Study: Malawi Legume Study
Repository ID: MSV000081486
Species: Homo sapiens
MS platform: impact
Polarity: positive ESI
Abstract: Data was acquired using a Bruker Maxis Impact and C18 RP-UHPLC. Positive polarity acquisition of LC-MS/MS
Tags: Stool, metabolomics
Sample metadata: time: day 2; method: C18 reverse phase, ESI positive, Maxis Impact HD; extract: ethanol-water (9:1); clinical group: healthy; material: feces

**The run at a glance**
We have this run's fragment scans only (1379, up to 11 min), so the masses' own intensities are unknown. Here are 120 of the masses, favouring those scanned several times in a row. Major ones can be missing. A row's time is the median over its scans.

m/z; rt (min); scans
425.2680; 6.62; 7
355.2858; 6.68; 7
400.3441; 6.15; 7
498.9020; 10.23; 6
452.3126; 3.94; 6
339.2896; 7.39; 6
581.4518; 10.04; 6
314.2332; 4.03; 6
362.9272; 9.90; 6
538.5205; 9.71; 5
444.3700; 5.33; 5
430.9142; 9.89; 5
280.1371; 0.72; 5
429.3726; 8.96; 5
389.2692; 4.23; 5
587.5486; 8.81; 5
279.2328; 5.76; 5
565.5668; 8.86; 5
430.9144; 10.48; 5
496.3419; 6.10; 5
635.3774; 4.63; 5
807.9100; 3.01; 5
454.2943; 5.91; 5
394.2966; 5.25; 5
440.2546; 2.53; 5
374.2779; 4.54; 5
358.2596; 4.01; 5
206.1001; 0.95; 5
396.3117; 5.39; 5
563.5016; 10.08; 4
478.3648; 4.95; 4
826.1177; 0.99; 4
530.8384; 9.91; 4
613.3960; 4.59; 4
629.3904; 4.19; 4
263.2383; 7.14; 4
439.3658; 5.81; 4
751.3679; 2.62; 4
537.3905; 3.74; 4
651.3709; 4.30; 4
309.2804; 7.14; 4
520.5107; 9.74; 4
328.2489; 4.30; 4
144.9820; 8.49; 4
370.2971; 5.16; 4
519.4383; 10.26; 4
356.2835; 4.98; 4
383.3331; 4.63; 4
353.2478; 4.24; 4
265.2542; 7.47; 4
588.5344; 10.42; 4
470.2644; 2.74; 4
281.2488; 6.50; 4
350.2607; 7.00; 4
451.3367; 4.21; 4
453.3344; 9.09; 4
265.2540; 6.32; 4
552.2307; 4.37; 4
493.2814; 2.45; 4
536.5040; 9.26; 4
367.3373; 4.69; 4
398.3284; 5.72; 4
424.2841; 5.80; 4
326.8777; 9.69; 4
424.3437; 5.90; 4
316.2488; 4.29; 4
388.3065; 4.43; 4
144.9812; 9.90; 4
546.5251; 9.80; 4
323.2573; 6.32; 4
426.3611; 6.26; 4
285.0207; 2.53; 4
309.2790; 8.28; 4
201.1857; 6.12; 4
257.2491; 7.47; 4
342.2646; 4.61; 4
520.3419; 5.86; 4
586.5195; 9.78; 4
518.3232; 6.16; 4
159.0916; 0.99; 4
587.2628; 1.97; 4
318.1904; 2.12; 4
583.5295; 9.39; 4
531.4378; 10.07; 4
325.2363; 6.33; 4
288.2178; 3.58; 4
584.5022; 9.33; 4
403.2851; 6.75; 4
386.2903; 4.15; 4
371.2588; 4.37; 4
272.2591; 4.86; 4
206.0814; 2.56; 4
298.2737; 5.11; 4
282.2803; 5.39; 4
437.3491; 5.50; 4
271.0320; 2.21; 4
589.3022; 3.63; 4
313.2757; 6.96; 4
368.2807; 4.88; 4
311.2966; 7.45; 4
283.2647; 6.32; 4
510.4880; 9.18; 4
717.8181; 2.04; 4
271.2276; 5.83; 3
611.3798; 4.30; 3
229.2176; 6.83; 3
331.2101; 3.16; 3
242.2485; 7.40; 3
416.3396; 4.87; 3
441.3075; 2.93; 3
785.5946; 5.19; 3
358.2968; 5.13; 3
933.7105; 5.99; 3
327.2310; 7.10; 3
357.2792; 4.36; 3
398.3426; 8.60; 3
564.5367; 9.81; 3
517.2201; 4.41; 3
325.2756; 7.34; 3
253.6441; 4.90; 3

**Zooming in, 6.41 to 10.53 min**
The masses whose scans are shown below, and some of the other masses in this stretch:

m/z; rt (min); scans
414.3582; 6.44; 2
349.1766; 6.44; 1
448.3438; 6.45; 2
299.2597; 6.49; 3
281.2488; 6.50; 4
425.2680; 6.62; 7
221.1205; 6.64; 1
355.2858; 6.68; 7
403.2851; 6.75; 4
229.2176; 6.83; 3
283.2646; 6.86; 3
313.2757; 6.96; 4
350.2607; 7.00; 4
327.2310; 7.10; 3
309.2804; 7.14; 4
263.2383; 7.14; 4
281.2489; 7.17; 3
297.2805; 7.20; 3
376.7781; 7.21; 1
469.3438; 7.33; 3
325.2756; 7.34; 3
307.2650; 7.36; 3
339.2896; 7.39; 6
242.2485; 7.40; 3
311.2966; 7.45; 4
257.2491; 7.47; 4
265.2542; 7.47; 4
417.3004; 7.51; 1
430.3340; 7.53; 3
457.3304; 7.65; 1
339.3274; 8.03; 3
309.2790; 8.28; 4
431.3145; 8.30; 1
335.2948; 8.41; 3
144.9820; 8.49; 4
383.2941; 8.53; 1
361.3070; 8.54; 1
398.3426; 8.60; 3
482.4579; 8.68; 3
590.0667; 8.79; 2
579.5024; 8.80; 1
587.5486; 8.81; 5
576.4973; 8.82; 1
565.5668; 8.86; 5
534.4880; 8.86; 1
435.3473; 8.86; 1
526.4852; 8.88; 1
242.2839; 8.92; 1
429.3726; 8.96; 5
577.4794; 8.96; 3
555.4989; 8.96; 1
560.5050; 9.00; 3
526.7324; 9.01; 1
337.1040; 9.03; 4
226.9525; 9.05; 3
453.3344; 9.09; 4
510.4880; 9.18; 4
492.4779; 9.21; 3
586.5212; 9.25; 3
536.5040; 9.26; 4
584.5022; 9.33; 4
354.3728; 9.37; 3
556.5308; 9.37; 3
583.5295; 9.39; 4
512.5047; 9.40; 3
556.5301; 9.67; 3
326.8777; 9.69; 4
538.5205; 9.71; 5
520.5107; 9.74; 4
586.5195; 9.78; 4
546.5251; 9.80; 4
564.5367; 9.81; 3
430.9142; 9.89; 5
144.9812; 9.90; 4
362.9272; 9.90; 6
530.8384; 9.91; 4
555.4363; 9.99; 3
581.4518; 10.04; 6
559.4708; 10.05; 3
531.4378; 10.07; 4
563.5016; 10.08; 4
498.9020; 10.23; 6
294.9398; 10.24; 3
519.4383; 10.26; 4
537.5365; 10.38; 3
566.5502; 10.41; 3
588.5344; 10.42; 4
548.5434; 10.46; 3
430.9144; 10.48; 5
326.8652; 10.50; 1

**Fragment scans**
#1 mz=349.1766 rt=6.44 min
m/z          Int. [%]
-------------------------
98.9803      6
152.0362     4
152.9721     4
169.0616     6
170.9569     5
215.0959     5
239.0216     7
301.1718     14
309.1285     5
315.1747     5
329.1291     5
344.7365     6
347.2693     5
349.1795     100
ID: Losses from the precursor: CH4S to 301.1718. Formula: undetermined. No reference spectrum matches.

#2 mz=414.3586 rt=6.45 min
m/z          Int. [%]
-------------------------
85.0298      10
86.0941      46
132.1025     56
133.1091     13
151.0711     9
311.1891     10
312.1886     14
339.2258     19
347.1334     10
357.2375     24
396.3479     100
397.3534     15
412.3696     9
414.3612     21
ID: Ion formula C24H48NO4+; adduct and structure open. Estimated probability 0.98. Likely class: Carboxylic acids and derivatives.
Fragment ions:
- 85.0298: C4H5O2+
- 132.1025: C6H14NO2+
- 396.3479: C24H46NO3+
- 414.3612: C24H48NO4+ (precursor)

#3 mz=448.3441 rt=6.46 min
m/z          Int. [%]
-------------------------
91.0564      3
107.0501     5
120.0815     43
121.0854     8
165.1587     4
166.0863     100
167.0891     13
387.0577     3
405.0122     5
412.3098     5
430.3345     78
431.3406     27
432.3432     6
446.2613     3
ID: Ion formula C27H46NO4+; adduct and structure open. Estimated probability 1.00. Likely class: Carboxylic acids and derivatives.
Fragment ions:
- 107.0501: C7H7O+
- 120.0815: C8H10N+
- 166.0863: C9H12NO2+
- 430.3345: C27H44NO3+

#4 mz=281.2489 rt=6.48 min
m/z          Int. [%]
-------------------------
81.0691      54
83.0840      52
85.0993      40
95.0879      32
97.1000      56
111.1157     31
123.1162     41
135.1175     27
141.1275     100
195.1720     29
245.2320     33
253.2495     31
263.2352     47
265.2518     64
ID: Ion formula C18H33O2+; adduct and structure open. Estimated probability 0.99.
Fragment ions:
- 81.0691: C6H9+
- 83.0840: C6H11+
- 97.1000: C7H13+
- 111.1157: C8H15+
- 123.1162: C9H15+
- 135.1175: C10H15+
- 141.1275: C9H17O+
- 263.2352: C18H31O+

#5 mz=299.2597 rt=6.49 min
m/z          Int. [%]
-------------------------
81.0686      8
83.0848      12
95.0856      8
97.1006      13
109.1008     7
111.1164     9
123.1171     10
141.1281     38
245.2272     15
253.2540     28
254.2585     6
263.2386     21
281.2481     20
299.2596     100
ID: Ion formula C18H35O3+; adduct and structure open. Estimated probability 1.00. Likely class: Fatty Acyls.
Fragment ions:
- 81.0686: C6H9+
- 83.0848: C6H11+
- 95.0856: C7H11+
- 97.1006: C7H13+
- 109.1008: C8H13+
- 111.1164: C8H15+
- 123.1171: C9H15+
- 141.1281: C9H17O+
- 245.2272: C18H29+
- 253.2540: C17H33O+
- 263.2386: C18H31O+
- 281.2481: C18H33O2+
- 299.2596: C18H35O3+ (precursor)

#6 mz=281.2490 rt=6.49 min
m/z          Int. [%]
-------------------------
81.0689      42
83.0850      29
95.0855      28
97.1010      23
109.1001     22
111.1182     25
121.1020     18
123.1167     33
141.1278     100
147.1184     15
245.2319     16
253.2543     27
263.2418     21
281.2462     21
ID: Ion formula C18H33O2+; adduct and structure open. Estimated probability 1.00.
Fragment ions:
- 81.0689: C6H9+
- 83.0850: C6H11+
- 95.0855: C7H11+
- 97.1010: C7H13+
- 109.1001: C8H13+
- 121.1020: C9H13+
- 123.1167: C9H15+
- 141.1278: C9H17O+
- 253.2543: C17H33O+
- 281.2462: C18H33O2+ (precursor)

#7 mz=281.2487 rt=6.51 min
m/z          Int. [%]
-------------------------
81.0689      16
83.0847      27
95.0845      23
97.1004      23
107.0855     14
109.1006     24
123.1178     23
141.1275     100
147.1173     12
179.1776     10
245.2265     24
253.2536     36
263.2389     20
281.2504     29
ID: Ion formula C18H33O2+; adduct and structure open. Estimated probability 1.00.
Fragment ions:
- 81.0689: C6H9+
- 83.0847: C6H11+
- 95.0845: C7H11+
- 97.1004: C7H13+
- 107.0855: C8H11+
- 109.1006: C8H13+
- 123.1178: C9H15+
- 141.1275: C9H17O+
- 147.1173: C11H15+
- 179.1776: C13H23+
- 245.2265: C18H29+
- 253.2536: C17H33O+
- 263.2389: C18H31O+
- 281.2504: C18H33O2+ (precursor)

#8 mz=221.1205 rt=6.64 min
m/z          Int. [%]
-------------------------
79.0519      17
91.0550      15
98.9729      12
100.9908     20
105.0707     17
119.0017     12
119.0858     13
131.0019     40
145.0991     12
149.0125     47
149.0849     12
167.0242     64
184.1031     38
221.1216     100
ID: Formula: undetermined. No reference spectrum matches.

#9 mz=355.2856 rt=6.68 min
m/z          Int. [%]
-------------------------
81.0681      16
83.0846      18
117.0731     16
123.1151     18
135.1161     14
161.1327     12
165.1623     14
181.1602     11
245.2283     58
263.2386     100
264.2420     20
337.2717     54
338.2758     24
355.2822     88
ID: Level 3: C21H38O4 | [M+H]+ | MG 18:2 or isomer. Compound class: monoacylglycerol.
Fragment ions:
- 83.0846: C6H11+
- 123.1151: C9H15+
- 135.1161: C10H15+
- 161.1327: C12H17+
- 165.1623: C12H21+
- 245.2283: C18H29+
- 263.2386: C18H31O+
- 337.2717: C21H37O3+
- 355.2822: C21H39O4+ (precursor)

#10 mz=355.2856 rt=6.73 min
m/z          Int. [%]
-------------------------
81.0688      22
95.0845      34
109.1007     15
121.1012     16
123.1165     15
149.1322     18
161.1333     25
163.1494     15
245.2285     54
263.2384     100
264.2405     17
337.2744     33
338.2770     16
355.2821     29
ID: [M+H]+ of MG 18:2, C21H38O4; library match, given at the level the spectrum supports. The chain is known only by its carbons and double bonds. Compound class: monoacylglycerol.
Fragment ions:
- 81.0688: C6H9+
- 95.0845: C7H11+
- 109.1007: C8H13+
- 121.1012: C9H13+
- 123.1165: C9H15+
- 149.1322: C11H17+
- 161.1333: C12H17+
- 163.1494: C12H19+
- 263.2384: C18H31O+
- 337.2744: C21H37O3+
- 355.2821: C21H39O4+ (precursor)

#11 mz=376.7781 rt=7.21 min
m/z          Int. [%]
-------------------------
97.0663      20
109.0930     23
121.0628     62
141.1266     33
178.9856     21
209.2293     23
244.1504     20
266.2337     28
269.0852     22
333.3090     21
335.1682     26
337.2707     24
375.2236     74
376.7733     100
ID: Formula: undetermined. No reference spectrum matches.

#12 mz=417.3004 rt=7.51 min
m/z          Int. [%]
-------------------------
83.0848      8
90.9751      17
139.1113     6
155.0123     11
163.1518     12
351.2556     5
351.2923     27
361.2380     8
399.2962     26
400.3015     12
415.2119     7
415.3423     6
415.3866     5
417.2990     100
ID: Ion formula probably C24H42NaO4+. Another ion of the same compound would help confirm this.

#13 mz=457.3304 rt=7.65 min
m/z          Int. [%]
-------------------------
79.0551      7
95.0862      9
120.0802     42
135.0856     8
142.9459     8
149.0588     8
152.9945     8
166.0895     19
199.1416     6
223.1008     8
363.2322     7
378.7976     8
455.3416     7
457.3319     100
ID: By mass alone: 95.0862 C7H11+, 79.0551 C6H7+. Formula: undetermined. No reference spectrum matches.

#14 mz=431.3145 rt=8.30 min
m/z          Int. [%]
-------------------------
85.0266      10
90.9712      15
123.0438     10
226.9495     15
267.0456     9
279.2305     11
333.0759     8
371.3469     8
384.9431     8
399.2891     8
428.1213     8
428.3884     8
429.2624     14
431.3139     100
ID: Ion formula probably C27H43O4+. A better scan would help confirm this.

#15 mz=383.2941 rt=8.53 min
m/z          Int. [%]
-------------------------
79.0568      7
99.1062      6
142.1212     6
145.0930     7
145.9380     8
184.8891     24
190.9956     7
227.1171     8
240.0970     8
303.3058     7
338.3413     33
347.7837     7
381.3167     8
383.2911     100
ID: Ion formula probably C26H39O2+. Possibly formed in the source.

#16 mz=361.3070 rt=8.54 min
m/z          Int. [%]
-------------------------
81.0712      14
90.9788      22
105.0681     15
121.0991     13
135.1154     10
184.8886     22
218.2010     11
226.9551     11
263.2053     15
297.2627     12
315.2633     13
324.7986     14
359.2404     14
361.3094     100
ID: Losses from the precursor: C2H6O to 315.2633. By mass alone: 81.0712 C6H9+. Formula: undetermined. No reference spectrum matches.

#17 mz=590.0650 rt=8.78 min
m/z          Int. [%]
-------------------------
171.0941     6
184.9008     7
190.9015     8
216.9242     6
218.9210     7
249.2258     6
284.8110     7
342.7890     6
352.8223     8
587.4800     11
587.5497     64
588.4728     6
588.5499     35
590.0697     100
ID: Likely inorganic or metal-containing ion. A better scan would help confirm this. Estimated probability 0.78.

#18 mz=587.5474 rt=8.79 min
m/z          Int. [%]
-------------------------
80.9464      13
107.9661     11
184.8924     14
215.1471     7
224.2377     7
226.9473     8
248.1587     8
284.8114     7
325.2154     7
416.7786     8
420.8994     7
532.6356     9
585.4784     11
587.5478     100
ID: Ion formula probably C36H72N2NaO2+. Another ion of the same compound would help confirm this.

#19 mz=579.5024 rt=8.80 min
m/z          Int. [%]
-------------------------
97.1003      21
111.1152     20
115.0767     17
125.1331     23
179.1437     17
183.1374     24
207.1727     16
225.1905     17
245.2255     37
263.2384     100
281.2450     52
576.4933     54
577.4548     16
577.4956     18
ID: Ion formula probably C36H67O5+. Estimated probability 0.60.
Fragment ions:
- 97.1003: C7H13+
- 111.1152: C8H15+
- 115.0767: C6H11O2+
- 125.1331: C9H17+
- 179.1437: C12H19O+
- 183.1374: C11H19O2+
- 207.1727: C14H23O+
- 245.2255: C18H29+
- 263.2384: C18H31O+
- 281.2450: C18H33O2+
Candidates for C36H66O5 [M+H]+, with the chance of each:
- 28% CCCCCCC(O)CC=CCCCCCCCC(=O)OC(CC=CCCCCCCCC(=O)O)CCCCCC
- 11% CCCCCCC(O)CC=CCCCCCCCC(=O)OC(=O)CCCCCCCC=CCC(O)CCCCCC
- 6% CCCCCCC(CC=CCCCCCCCC(=O)O)OC(CC=CCCCCCCCC(=O)O)CCCCCC
- 3% CCCCCC=CCC(CCCCCCCCC(=O)O)OC(CC=CCCCCC)CCCCCCCCC(=O)O
- 52% none of these

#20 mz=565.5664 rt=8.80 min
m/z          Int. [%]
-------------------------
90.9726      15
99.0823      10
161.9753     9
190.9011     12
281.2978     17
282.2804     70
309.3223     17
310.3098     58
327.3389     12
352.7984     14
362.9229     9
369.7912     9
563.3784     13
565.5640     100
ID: Ion formula C36H73N2O2+; adduct and structure open. A better scan would help confirm this.

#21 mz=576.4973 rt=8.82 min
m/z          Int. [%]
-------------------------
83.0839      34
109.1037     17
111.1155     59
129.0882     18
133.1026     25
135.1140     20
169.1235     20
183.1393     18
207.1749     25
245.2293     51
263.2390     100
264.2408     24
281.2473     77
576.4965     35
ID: Ion formula probably C36H66NO4+. A better scan would help confirm this. Estimated probability 0.73.
Fragment ions:
- 83.0839: C6H11+
- 111.1155: C8H15+
- 169.1235: C10H17O2+
- 183.1393: C11H19O2+
- 207.1749: C14H23O+
- 263.2390: C18H31O+
- 281.2473: C18H33O2+
- 576.4965: C36H66NO4+ (precursor)

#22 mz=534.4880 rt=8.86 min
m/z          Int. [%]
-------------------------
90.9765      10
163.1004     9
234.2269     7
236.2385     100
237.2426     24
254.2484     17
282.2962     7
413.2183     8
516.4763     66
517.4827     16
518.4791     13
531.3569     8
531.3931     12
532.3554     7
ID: Ion formula probably C34H64NO3+. Estimated probability 0.80.
Fragment ions:
- 236.2385: C16H30N+
- 254.2484: C16H32NO+
- 516.4763: C34H62NO2+

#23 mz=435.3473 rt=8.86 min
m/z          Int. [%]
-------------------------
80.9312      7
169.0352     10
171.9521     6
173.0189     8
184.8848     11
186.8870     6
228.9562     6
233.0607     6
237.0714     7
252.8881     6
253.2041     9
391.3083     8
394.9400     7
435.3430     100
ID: Ion formula probably C25H48NaO4+. Another ion of the same compound would help confirm this.

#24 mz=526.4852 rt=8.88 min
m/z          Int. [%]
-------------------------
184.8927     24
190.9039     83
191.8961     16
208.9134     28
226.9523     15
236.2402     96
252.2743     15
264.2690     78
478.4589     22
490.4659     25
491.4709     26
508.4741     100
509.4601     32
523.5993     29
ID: Ion formula probably C32H64NO4+. Much of the strong signal is not assigned to this ion.

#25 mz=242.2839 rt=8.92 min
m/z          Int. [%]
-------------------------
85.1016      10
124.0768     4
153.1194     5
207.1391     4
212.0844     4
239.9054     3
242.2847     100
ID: Ion formula probably C16H36N+.

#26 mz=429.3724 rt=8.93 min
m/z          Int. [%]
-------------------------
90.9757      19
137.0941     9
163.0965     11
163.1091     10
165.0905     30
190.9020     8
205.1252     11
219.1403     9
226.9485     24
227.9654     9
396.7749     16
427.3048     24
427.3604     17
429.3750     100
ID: Ion formula C29H49O2+; adduct and structure open. A better scan would help confirm this.

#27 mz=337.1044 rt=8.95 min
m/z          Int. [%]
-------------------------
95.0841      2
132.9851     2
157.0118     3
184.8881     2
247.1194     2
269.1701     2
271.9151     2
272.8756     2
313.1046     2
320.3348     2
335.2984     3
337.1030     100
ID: Ion formula probably C18H18NaO5+. A better scan would help confirm this.

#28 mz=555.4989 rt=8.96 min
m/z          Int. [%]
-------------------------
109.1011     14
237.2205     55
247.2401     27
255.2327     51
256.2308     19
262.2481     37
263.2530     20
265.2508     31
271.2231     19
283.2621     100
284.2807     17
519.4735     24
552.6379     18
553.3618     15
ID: Ion formula probably C34H67O5+. Estimated probability 0.78.
Fragment ions:
- 109.1011: C8H13+
- 237.2205: C16H29O+
- 247.2401: C18H31+
- 255.2327: C16H31O2+
- 265.2508: C18H33O+
- 283.2621: C18H35O2+
- 519.4735: C34H63O3+

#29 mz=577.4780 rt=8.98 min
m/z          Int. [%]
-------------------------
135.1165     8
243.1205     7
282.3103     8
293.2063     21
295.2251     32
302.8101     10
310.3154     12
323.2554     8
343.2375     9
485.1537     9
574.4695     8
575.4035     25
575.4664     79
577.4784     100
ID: Ion formula probably C36H65O5+. A better scan would help confirm this.

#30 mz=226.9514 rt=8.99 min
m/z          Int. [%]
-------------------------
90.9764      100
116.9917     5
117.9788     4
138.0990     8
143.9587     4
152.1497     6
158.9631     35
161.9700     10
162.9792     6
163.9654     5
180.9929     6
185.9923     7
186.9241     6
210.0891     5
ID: Likely salt cluster ion. A better scan would help confirm this. Estimated probability 0.91.

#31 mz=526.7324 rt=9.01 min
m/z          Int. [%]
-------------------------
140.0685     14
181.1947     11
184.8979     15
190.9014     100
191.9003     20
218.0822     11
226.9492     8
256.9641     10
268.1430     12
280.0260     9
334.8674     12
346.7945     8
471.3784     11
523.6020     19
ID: Likely inorganic or metal-containing ion. A better scan would help confirm this. Estimated probability 0.70.

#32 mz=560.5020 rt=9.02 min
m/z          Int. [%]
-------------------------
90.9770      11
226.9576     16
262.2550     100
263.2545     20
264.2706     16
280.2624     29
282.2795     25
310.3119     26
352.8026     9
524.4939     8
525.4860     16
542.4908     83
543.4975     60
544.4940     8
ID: Tentatively the lipid Cer 36:4;O2 (C36H65NO3, [M+H]+). Estimated probability 0.59.
Fragment ions:
- 262.2550: C18H32N+
- 264.2706: C18H34N+
- 280.2624: C18H34NO+
- 282.2795: C18H36NO+
- 310.3119: C20H40NO+
- 542.4908: C36H64NO2+

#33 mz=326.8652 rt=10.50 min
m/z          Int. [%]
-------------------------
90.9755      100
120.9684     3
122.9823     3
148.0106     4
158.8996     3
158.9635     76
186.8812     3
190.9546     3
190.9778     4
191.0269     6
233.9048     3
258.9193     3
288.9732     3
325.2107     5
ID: Likely inorganic or metal-containing ion. Estimated probability 0.80.

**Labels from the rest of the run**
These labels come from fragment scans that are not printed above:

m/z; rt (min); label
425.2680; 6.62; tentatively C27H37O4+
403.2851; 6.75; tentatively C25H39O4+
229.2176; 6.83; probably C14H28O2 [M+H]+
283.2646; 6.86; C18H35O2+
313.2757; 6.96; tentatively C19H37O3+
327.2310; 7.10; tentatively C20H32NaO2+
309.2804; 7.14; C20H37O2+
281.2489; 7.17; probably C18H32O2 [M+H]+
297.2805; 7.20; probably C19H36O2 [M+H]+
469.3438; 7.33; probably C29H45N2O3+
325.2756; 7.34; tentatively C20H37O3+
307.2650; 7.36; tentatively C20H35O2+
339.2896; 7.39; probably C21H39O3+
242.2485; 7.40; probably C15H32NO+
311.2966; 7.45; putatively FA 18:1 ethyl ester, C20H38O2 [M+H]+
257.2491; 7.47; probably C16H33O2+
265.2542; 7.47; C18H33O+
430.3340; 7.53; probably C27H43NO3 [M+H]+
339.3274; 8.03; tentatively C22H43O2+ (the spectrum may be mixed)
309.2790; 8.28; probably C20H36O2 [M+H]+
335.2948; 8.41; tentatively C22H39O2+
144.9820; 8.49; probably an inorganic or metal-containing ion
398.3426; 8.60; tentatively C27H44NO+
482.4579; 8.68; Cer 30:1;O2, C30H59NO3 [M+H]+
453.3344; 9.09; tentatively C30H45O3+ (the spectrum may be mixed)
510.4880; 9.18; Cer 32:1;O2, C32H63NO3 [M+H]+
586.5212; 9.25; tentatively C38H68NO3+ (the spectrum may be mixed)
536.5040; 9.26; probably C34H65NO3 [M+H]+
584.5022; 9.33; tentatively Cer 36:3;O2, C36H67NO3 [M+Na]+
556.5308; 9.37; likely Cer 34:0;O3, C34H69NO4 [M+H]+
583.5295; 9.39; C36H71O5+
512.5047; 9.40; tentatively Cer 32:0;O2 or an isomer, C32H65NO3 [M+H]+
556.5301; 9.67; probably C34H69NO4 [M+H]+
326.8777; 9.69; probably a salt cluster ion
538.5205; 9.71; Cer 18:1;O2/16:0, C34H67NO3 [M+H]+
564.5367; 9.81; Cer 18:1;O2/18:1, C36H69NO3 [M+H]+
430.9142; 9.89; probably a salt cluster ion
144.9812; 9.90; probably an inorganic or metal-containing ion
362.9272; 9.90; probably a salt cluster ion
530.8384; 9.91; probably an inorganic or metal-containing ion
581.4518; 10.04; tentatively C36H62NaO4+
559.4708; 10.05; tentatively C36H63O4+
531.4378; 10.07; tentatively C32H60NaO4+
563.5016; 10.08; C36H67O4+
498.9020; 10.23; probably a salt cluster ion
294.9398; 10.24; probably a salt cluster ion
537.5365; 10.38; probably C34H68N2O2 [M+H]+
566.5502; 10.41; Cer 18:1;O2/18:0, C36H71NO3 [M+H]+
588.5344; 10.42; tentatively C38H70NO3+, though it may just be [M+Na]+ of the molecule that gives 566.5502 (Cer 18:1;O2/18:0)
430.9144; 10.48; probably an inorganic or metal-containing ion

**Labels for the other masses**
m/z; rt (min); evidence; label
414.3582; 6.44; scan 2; C24H48NO4+
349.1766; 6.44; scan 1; no label
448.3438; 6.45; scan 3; C27H46NO4+
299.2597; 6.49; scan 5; C18H35O3+
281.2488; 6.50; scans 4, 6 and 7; C18H33O2+
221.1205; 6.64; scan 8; no label
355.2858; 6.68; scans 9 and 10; putatively MG 18:2, C21H38O4 [M+H]+
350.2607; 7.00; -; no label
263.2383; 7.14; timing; probably [M+H-H2O]+ of the molecule that gives 281.2489 (C18H32O2)
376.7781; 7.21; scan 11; no label
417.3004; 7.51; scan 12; tentatively C24H42NaO4+
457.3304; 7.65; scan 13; no label
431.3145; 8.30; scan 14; tentatively C27H43O4+
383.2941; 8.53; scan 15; tentatively C26H39O2+
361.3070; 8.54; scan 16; no label
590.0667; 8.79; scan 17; probably an inorganic or metal-containing ion
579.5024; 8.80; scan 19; tentatively C36H67O5+
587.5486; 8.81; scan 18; tentatively C36H72N2NaO2+
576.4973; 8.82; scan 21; tentatively C36H66NO4+
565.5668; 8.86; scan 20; probably C36H73N2O2+
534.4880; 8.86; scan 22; tentatively C34H64NO3+
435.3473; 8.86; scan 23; tentatively C25H48NaO4+
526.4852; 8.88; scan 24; tentatively C32H64NO4+ (the spectrum may be mixed)
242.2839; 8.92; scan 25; tentatively C16H36N+
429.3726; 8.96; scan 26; probably C29H49O2+
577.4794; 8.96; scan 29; tentatively C36H65O5+
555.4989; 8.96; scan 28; tentatively C34H67O5+
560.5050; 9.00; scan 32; tentatively Cer 36:4;O2, C36H65NO3 [M+H]+
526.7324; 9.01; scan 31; probably an inorganic or metal-containing ion
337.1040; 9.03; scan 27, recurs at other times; tentatively C18H18NaO5+ (perhaps background, or a peak's tail)
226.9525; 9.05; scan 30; probably a salt cluster ion
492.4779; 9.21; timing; probably [M+H-H2O]+ of the molecule that gives 510.4880 (Cer 32:1;O2)
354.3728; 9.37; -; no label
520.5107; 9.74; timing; probably [M+H-H2O]+ of the molecule that gives 538.5205 (Cer 18:1;O2/16:0)
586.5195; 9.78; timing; probably [M+Na]+ of the molecule that gives 564.5367 (Cer 18:1;O2/18:1)
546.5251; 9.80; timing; probably [M+H-H2O]+ of the molecule that gives 564.5367 (Cer 18:1;O2/18:1)
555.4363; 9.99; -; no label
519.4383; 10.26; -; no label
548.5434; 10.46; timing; probably [M+H-H2O]+ of the molecule that gives 566.5502 (Cer 18:1;O2/18:0)
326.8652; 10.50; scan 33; probably an inorganic or metal-containing ion

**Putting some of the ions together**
- At 7.17 min, 2 masses probably come from one molecule, C18H32O2: 281.2489 [M+H]+ and 263.2383 [M+H-H2O]+.
- At 9.18 min, 2 masses probably come from one molecule, Cer 32:1;O2 (C32H63NO3): 510.4880 [M+H]+ and 492.4779 [M+H-H2O]+.
- At 9.71 min, 2 masses probably come from one molecule, Cer 18:1;O2/16:0 (C34H67NO3): 538.5205 [M+H]+ and 520.5107 [M+H-H2O]+.
- At 9.81 min, 3 masses probably come from one molecule, Cer 18:1;O2/18:1 (C36H69NO3): 564.5367 [M+H]+, 586.5195 [M+Na]+ and 546.5251 [M+H-H2O]+.
- At 10.41 min, 2 masses probably come from one molecule, Cer 18:1;O2/18:0 (C36H71NO3): 566.5502 [M+H]+ and 548.5434 [M+H-H2O]+.